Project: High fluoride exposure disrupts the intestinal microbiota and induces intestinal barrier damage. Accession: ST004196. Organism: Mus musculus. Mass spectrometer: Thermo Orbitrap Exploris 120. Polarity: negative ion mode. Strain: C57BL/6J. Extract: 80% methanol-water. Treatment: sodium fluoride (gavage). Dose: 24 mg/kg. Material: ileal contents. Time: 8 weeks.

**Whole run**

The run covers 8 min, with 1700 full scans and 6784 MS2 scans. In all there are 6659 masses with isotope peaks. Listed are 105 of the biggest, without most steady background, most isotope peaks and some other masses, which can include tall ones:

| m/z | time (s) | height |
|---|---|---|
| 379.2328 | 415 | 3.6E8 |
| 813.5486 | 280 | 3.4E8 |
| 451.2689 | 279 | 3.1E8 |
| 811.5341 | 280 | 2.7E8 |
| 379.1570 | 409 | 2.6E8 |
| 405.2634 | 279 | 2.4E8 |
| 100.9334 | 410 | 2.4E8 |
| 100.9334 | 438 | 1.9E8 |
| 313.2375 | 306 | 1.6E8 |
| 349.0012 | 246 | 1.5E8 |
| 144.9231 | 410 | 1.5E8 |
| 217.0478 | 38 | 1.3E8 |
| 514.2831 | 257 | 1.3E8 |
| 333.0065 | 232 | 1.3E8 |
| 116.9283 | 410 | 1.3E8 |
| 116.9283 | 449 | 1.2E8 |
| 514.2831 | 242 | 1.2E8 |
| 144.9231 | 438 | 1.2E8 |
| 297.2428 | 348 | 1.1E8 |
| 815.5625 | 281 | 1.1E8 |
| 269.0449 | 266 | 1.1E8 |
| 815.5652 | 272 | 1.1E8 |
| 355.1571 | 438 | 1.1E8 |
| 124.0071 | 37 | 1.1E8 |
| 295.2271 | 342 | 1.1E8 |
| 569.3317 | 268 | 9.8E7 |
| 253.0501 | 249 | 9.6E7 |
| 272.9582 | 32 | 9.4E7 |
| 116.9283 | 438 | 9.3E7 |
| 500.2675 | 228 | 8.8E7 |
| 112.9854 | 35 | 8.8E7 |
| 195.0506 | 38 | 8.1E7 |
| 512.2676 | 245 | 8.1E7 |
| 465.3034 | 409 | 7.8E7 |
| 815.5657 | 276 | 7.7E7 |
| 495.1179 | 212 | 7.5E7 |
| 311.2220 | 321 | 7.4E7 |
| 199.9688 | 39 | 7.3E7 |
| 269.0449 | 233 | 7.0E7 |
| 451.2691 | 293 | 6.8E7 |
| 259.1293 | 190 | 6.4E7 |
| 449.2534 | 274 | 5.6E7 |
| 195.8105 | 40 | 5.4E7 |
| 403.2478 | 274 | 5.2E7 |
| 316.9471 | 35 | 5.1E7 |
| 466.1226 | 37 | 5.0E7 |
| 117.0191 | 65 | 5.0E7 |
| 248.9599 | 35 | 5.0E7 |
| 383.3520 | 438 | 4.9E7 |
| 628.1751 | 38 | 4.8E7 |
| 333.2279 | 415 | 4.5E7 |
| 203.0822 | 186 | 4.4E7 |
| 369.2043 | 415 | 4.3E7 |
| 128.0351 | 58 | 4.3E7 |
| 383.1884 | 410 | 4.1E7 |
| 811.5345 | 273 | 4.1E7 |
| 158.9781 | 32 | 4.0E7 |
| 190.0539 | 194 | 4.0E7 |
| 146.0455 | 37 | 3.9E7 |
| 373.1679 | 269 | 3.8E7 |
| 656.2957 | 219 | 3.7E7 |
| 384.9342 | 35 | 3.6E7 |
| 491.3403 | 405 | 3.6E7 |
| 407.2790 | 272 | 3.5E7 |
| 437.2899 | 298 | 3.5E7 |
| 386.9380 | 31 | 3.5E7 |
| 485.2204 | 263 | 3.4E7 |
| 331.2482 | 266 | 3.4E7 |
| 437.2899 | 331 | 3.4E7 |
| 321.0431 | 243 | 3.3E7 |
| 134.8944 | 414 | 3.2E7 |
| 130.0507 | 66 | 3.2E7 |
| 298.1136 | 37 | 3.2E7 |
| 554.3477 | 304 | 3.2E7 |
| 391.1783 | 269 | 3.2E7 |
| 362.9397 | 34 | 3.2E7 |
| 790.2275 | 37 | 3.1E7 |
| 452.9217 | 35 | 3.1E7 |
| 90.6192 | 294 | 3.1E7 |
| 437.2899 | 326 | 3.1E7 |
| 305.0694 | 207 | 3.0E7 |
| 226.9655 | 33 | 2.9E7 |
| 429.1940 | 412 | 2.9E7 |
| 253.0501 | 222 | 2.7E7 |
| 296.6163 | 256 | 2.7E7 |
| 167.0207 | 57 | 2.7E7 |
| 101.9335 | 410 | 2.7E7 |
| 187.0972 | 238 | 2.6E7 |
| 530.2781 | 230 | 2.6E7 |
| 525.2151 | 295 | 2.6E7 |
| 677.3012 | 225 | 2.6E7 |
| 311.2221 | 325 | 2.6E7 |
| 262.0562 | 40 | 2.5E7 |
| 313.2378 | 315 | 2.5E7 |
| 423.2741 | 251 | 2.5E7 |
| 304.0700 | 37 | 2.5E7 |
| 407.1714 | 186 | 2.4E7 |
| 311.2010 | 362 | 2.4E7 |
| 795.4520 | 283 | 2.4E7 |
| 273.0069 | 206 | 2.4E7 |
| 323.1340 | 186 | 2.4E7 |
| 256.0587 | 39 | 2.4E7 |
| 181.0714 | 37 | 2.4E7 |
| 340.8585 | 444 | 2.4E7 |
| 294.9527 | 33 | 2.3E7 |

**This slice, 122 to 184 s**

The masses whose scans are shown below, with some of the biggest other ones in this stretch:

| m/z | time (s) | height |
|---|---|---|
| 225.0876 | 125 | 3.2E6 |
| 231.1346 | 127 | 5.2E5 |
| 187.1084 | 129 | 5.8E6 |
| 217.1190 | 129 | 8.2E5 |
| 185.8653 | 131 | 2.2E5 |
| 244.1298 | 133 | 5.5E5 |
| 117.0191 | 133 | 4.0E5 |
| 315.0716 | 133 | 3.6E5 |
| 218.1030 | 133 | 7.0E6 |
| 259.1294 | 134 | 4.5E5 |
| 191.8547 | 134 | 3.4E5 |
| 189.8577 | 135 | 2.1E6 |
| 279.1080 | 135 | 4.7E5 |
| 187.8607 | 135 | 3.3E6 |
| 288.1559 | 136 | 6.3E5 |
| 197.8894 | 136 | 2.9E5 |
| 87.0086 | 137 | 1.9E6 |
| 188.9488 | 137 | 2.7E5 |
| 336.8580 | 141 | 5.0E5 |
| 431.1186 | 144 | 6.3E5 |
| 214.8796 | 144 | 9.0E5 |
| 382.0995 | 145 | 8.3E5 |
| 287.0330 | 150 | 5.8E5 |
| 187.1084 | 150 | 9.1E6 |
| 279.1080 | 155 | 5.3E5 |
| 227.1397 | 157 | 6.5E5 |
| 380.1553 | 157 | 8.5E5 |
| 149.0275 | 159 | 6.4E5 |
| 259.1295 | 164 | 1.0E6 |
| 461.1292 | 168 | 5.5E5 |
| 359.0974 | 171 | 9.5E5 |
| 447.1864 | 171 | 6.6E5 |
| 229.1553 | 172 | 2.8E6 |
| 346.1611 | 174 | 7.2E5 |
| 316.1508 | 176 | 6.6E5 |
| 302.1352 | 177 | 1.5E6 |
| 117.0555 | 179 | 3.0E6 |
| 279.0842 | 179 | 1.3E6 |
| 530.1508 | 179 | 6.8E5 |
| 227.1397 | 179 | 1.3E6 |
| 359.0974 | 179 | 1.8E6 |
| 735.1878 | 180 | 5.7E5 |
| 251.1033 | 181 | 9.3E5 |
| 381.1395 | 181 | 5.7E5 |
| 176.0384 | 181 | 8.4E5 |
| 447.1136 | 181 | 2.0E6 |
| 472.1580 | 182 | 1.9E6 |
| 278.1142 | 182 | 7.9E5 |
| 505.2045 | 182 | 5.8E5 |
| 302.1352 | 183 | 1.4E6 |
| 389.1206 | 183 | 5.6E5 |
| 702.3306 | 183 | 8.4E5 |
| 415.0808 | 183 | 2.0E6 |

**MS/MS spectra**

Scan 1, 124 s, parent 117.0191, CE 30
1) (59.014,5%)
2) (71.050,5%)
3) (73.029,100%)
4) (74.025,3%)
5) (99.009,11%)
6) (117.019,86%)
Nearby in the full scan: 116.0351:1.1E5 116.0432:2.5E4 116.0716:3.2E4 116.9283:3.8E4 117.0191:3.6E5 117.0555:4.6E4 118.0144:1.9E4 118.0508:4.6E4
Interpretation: Composition C4H5O4-; not identified further.
Peak assignments:
  m/z 117.019 C4H5O4- (precursor)
  m/z 99.009 C4H3O3-
  m/z 73.029 C3H5O2-
  m/z 59.014 C2H3O2-

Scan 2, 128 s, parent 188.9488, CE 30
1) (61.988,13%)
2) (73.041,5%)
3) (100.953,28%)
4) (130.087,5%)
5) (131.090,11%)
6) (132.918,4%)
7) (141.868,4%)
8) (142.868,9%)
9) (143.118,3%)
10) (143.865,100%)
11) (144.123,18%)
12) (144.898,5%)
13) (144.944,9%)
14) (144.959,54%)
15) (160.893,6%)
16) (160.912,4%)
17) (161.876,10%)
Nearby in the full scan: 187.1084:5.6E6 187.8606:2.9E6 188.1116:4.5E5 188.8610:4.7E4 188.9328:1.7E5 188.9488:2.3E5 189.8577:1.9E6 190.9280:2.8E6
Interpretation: Likely inorganic or metal-containing ion. The spectrum may be mixed.

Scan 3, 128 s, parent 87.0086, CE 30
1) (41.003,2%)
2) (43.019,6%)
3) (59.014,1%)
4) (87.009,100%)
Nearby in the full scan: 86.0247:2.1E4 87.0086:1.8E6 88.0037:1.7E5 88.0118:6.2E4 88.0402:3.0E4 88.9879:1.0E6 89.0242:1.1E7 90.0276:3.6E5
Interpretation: Composition C3H3O3-; not identified further.
Peak assignments:
  m/z 87.009 C3H3O3- (precursor)
  m/z 59.014 C2H3O2-
  m/z 43.019 C2H3O-
  m/z 41.003 C2HO-

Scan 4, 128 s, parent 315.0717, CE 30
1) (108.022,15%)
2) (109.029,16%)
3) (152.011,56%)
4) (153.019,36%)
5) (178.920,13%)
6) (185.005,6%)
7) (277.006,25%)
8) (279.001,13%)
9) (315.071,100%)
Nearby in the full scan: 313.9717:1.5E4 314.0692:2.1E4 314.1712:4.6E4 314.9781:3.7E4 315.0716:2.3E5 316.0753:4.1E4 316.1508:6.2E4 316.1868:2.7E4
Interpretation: C13H15O9-; most likely C13H16O9 as [M-H]-. No structure assigned. Class: Organooxygen compounds.
Peak assignments:
  m/z 315.071 C13H15O9- (precursor)
  m/z 153.019 C7H5O4-
  m/z 152.011 C7H4O4-•
  m/z 109.029 C6H5O2-
  m/z 108.022 C6H4O2-•

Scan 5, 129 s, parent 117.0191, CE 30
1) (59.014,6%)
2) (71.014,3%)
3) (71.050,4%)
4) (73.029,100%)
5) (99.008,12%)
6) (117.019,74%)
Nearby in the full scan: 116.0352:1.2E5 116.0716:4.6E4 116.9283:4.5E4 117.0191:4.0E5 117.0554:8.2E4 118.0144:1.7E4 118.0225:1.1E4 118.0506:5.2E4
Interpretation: Composition C4H5O4-; not identified further.
Peak assignments:
  m/z 117.019 C4H5O4- (precursor)
  m/z 99.008 C4H3O3-
  m/z 73.029 C3H5O2-
  m/z 59.014 C2H3O2-

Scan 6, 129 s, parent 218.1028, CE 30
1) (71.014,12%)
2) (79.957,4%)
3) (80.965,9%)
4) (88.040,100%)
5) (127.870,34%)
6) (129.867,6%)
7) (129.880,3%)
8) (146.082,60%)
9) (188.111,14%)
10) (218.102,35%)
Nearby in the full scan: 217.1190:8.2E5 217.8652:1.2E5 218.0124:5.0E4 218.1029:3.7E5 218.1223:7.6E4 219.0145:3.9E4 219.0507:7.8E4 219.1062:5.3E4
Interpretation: C9H17NO5, seen as [M-H]-; assigned to pantothenic acid, CC(C)(CO)C(O)C(=O)NCCC(=O)O. Class: Organooxygen compounds.
Structure candidates for C9H17NO5 [M-H]-, most likely first:
  pantothenic acid, CC(C)(CO)C(O)C(=O)NCCC(=O)O 0.93
  other 0.07
Peak assignments:
  m/z 218.102 C9H16NO5- (precursor)
  m/z 146.082 C6H12NO3- (*NC(=O)C(O)C(C)(C)CO)
  m/z 88.040 C3H6NO2-
  m/z 71.014 C3H3O2-

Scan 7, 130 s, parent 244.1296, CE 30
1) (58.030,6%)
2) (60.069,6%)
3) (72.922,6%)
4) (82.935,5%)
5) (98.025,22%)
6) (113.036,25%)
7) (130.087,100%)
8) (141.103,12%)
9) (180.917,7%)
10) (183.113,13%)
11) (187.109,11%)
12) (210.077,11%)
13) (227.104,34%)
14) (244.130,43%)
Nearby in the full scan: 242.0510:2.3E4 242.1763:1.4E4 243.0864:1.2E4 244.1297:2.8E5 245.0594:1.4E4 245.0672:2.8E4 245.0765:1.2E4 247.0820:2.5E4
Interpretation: Composition C10H18N3O4-; not identified further. Class: Carboxylic acids and derivatives.
Peak assignments:
  m/z 244.130 C10H18N3O4- (precursor)
  m/z 227.104 C10H15N2O4-
  m/z 187.109 C8H15N2O3-
  m/z 183.113 C9H15N2O2-
  m/z 141.103 C7H13N2O-
  m/z 130.087 C6H12NO2-
  m/z 113.036 C4H5N2O2-
  m/z 98.025 C4H4NO2-
  m/z 58.030 C2H4NO-

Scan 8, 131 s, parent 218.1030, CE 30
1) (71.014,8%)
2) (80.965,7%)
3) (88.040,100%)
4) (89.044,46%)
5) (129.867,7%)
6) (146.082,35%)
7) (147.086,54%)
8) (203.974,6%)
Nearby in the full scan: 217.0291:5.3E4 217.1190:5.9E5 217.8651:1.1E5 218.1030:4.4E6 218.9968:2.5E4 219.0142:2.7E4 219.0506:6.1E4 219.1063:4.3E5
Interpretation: C9H16NO5-; most likely C9H17NO5 as [M-H]-. No structure assigned.
Peak assignments:
  m/z 146.082 C6H12NO3-
  m/z 88.040 C3H6NO2-
  m/z 71.014 C3H3O2-

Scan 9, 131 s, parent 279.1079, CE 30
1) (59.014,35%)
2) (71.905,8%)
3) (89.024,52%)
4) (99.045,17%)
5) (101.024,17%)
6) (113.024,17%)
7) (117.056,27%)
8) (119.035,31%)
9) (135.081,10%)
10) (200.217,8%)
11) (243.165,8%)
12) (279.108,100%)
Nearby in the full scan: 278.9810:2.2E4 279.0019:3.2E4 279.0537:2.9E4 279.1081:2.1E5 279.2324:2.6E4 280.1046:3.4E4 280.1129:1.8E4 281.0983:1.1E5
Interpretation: C11H19O8-; most likely C11H20O8 as [M-H]-. No structure assigned.
Peak assignments:
  m/z 279.108 C11H19O8- (precursor)
  m/z 135.081 C9H11O-
  m/z 119.035 C4H7O4-
  m/z 117.056 C5H9O3-
  m/z 113.024 C5H5O3-
  m/z 101.024 C4H5O3-
  m/z 99.045 C5H7O2-
  m/z 89.024 C3H5O3-
  m/z 59.014 C2H3O2-

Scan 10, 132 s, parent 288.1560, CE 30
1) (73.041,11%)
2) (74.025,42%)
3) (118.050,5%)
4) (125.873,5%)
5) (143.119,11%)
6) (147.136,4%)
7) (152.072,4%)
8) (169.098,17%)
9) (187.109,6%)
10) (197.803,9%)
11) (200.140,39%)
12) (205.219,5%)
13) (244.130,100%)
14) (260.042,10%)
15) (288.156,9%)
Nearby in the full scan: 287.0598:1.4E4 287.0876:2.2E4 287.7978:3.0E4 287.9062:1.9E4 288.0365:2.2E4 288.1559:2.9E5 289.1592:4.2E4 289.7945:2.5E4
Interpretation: C12H22N3O5-; most likely C12H23N3O5 as [M-H]-. No structure assigned.
Structure candidates for C12H23N3O5 [M-H]-, most likely first:
  Gly-Ile-Thr, CCC(C)C(NC(=O)CN)C(=O)NC(C(=O)O)C(C)O 0.09
  Leu-Gly-Thr, CC(C)CC(N)C(=O)NCC(=O)NC(C(=O)O)C(C)O 0.05
  Gly-Leu-Thr, CC(C)CC(NC(=O)CN)C(=O)NC(C(=O)O)C(C)O 0.03
  other 0.83
Peak assignments:
  m/z 288.156 C12H22N3O5- (precursor)
  m/z 244.130 C10H18N3O4-
  m/z 200.140 C9H18N3O2-
  m/z 187.109 C8H15N2O3-
  m/z 169.098 C8H13N2O2-
  m/z 152.072 C8H10NO2-
  m/z 143.119 C7H15N2O-
  m/z 118.050 C4H8NO3-
  m/z 74.025 C2H4NO2-
  m/z 73.041 C2H5N2O-

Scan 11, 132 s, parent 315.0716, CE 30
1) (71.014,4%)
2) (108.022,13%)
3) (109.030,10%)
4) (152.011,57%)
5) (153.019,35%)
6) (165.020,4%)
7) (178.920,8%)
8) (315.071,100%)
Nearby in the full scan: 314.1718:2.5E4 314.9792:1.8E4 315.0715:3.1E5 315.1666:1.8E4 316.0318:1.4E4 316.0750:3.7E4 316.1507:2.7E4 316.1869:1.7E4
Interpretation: C13H15O9-; most likely C13H16O9 as [M-H]-. No structure assigned. Class: Organooxygen compounds.
Peak assignments:
  m/z 315.071 C13H15O9- (precursor)
  m/z 153.019 C7H5O4-
  m/z 152.011 C7H4O4-•
  m/z 109.030 C6H5O2-
  m/z 108.022 C6H4O2-•
  m/z 71.014 C3H3O2-

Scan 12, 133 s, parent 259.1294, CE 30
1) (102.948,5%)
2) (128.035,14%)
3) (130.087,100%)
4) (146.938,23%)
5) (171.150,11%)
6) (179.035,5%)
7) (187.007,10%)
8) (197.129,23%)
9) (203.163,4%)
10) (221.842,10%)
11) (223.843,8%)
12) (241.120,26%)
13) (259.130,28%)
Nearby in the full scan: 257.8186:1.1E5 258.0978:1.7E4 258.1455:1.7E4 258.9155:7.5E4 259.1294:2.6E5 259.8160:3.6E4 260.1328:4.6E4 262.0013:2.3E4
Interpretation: C11H19N2O5-; most likely C11H20N2O5 as [M-H]-. No structure assigned. Class: Carboxylic acids and derivatives.
Structure candidates for C11H20N2O5 [M-H]-, most likely first:
  Glu-Leu, CC(C)CC(NC(=O)C(N)CCC(=O)O)C(=O)O 0.22
  glutamylisoleucine, CCC(C)C(NC(=O)C(N)CCC(=O)O)C(=O)O 0.11
  other 0.67
Peak assignments:
  m/z 259.130 C11H19N2O5- (precursor)
  m/z 241.120 C11H17N2O4-
  m/z 197.129 C10H17N2O2-
  m/z 171.150 C9H19N2O-
  m/z 130.087 C6H12NO2-
  m/z 128.035 C5H6NO3-

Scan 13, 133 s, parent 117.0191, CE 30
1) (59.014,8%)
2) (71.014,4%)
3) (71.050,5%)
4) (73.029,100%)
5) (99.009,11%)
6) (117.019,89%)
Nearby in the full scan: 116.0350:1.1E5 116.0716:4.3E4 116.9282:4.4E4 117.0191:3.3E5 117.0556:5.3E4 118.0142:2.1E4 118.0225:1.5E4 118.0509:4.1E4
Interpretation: Composition C4H5O4-; not identified further.
Peak assignments:
  m/z 117.019 C4H5O4- (precursor)
  m/z 99.009 C4H3O3-
  m/z 73.029 C3H5O2-
  m/z 71.014 C3H3O2-
  m/z 59.014 C2H3O2-

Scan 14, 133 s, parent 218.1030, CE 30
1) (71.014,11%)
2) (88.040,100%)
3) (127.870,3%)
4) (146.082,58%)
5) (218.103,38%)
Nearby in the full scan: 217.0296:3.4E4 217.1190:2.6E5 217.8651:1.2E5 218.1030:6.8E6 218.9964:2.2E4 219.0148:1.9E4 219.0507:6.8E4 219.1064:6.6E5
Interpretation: C9H17NO5, seen as [M-H]-; assigned to pantothenic acid, CC(C)(CO)C(O)C(=O)NCCC(=O)O. Class: Organooxygen compounds.
Structure candidates for C9H17NO5 [M-H]-, most likely first:
  pantothenic acid, CC(C)(CO)C(O)C(=O)NCCC(=O)O 0.97
  other 0.03
Peak assignments:
  m/z 218.103 C9H16NO5- (precursor)
  m/z 146.082 C6H12NO3- (*NC(=O)C(O)C(C)(C)CO)
  m/z 88.040 C3H6NO2-
  m/z 71.014 C3H3O2-

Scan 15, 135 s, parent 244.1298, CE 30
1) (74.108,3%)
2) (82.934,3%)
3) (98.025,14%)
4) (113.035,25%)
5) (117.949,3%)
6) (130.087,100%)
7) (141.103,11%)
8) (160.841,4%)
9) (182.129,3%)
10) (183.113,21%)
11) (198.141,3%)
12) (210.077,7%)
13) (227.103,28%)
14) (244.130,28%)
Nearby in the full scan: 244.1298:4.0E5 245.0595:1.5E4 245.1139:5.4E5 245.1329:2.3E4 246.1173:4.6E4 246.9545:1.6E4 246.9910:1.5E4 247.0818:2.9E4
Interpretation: Composition C10H18N3O4-; not identified further.
Peak assignments:
  m/z 244.130 C10H18N3O4- (precursor)
  m/z 227.103 C10H15N2O4-
  m/z 183.113 C9H15N2O2-
  m/z 141.103 C7H13N2O-
  m/z 130.087 C6H12NO2-
  m/z 113.035 C4H5N2O2-
  m/z 98.025 C4H4NO2-

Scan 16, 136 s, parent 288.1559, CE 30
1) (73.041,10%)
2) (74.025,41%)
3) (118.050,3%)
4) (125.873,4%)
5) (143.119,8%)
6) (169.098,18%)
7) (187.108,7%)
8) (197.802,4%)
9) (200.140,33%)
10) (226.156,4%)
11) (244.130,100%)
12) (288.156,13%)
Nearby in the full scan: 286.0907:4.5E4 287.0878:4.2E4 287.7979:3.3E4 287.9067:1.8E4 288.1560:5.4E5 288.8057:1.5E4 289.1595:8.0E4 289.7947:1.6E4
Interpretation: C12H22N3O5-; most likely C12H23N3O5 as [M-H]-. No structure assigned.
Structure candidates for C12H23N3O5 [M-H]-, most likely first:
  Gly-Ile-Thr, CCC(C)C(NC(=O)CN)C(=O)NC(C(=O)O)C(C)O 0.09
  Leu-Gly-Thr, CC(C)CC(N)C(=O)NCC(=O)NC(C(=O)O)C(C)O 0.05
  Gly-Leu-Thr, CC(C)CC(NC(=O)CN)C(=O)NC(C(=O)O)C(C)O 0.03
  other 0.83
Peak assignments:
  m/z 288.156 C12H22N3O5- (precursor)
  m/z 244.130 C10H18N3O4-
  m/z 200.140 C9H18N3O2-
  m/z 187.108 C8H15N2O3-
  m/z 169.098 C8H13N2O2-
  m/z 143.119 C7H15N2O-
  m/z 74.025 C2H4NO2-
  m/z 73.041 C2H5N2O-

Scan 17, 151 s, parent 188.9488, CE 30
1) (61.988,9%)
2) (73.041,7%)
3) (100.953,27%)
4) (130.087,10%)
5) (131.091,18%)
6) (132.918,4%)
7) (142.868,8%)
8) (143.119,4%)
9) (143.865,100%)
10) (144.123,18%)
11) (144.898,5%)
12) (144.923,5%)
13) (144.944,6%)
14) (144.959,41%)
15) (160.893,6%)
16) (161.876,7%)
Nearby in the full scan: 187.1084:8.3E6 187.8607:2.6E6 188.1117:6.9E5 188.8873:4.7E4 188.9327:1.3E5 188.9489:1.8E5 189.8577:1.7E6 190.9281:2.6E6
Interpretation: Likely inorganic or metal-containing ion. The spectrum may be mixed.

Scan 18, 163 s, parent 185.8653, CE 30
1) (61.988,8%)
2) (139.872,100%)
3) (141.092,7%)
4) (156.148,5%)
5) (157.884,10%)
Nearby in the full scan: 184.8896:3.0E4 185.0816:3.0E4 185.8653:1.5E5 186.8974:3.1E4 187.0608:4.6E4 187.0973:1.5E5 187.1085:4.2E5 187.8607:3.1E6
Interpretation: Likely inorganic or metal-containing ion.

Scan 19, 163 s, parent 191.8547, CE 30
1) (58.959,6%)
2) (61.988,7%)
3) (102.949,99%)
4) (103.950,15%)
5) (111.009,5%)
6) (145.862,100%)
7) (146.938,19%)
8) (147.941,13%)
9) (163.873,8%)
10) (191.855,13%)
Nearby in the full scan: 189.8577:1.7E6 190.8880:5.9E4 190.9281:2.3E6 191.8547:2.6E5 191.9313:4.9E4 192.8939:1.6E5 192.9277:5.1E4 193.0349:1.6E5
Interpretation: Likely inorganic or metal-containing ion.

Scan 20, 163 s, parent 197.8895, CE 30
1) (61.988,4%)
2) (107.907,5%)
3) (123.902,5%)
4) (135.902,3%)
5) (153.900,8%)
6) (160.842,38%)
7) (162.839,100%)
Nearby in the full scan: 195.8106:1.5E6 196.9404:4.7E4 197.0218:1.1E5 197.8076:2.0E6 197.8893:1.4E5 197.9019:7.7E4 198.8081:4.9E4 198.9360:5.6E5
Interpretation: Likely inorganic or metal-containing ion. The spectrum may be mixed.

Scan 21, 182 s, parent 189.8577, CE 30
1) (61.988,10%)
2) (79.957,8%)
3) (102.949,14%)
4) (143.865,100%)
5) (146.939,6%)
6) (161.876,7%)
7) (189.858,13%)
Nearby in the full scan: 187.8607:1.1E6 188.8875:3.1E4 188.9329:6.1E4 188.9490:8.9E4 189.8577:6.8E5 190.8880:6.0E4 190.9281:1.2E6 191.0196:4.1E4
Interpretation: Likely inorganic or metal-containing ion. This scan alone may not settle the call.

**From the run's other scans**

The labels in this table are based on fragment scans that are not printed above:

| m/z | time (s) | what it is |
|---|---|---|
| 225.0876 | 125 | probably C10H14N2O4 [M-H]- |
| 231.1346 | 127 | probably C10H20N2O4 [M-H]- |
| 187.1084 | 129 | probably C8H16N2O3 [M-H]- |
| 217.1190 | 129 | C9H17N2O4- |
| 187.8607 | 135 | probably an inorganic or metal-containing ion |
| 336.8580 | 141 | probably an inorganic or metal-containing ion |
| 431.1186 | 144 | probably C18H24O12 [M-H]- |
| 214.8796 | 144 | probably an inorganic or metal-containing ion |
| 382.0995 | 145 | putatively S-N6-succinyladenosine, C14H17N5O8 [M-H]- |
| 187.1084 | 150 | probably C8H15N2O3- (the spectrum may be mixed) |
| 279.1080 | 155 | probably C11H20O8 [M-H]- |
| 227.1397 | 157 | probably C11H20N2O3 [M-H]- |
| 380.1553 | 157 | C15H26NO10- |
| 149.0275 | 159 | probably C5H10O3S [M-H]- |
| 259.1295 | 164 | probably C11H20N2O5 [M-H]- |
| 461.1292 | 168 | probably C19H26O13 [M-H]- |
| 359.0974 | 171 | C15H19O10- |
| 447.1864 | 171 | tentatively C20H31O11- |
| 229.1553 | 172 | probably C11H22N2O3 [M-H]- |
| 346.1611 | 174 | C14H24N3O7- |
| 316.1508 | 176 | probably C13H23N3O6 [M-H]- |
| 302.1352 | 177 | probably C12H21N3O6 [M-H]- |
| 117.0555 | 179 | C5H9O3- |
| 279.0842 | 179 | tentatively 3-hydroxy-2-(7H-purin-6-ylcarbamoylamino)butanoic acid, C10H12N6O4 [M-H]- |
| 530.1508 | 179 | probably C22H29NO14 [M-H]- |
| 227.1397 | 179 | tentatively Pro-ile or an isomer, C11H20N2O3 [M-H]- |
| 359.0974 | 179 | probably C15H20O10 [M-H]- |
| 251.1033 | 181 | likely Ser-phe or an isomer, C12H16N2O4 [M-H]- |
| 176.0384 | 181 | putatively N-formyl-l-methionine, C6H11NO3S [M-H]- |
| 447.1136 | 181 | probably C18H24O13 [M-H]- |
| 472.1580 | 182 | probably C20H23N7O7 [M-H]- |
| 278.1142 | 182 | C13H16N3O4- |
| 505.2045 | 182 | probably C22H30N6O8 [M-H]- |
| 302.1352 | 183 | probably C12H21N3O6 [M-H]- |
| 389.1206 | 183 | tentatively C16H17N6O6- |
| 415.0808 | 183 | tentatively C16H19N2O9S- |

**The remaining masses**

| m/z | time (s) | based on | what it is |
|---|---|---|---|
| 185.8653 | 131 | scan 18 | probably an inorganic or metal-containing ion |
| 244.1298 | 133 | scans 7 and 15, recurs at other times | C10H18N3O4- (perhaps background, or a peak's tail) |
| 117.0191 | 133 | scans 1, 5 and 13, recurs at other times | C4H5O4- (perhaps background, or a peak's tail) |
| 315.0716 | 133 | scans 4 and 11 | probably C13H16O9 [M-H]- |
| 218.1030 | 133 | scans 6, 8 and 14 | pantothenic acid, C9H17NO5 [M-H]- |
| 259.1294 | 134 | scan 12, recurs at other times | probably C11H20N2O5 [M-H]- (perhaps background, or a peak's tail) |
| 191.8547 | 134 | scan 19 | probably an inorganic or metal-containing ion |
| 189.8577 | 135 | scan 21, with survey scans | probably an isotope peak of 187.8607 |
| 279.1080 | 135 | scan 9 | probably C11H20O8 [M-H]- |
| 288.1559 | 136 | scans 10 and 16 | probably C12H23N3O5 [M-H]- |
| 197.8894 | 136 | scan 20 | probably an inorganic or metal-containing ion |
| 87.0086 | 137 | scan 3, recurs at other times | C3H3O3- (perhaps background, or a peak's tail) |
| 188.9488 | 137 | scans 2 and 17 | probably an inorganic or metal-containing ion |
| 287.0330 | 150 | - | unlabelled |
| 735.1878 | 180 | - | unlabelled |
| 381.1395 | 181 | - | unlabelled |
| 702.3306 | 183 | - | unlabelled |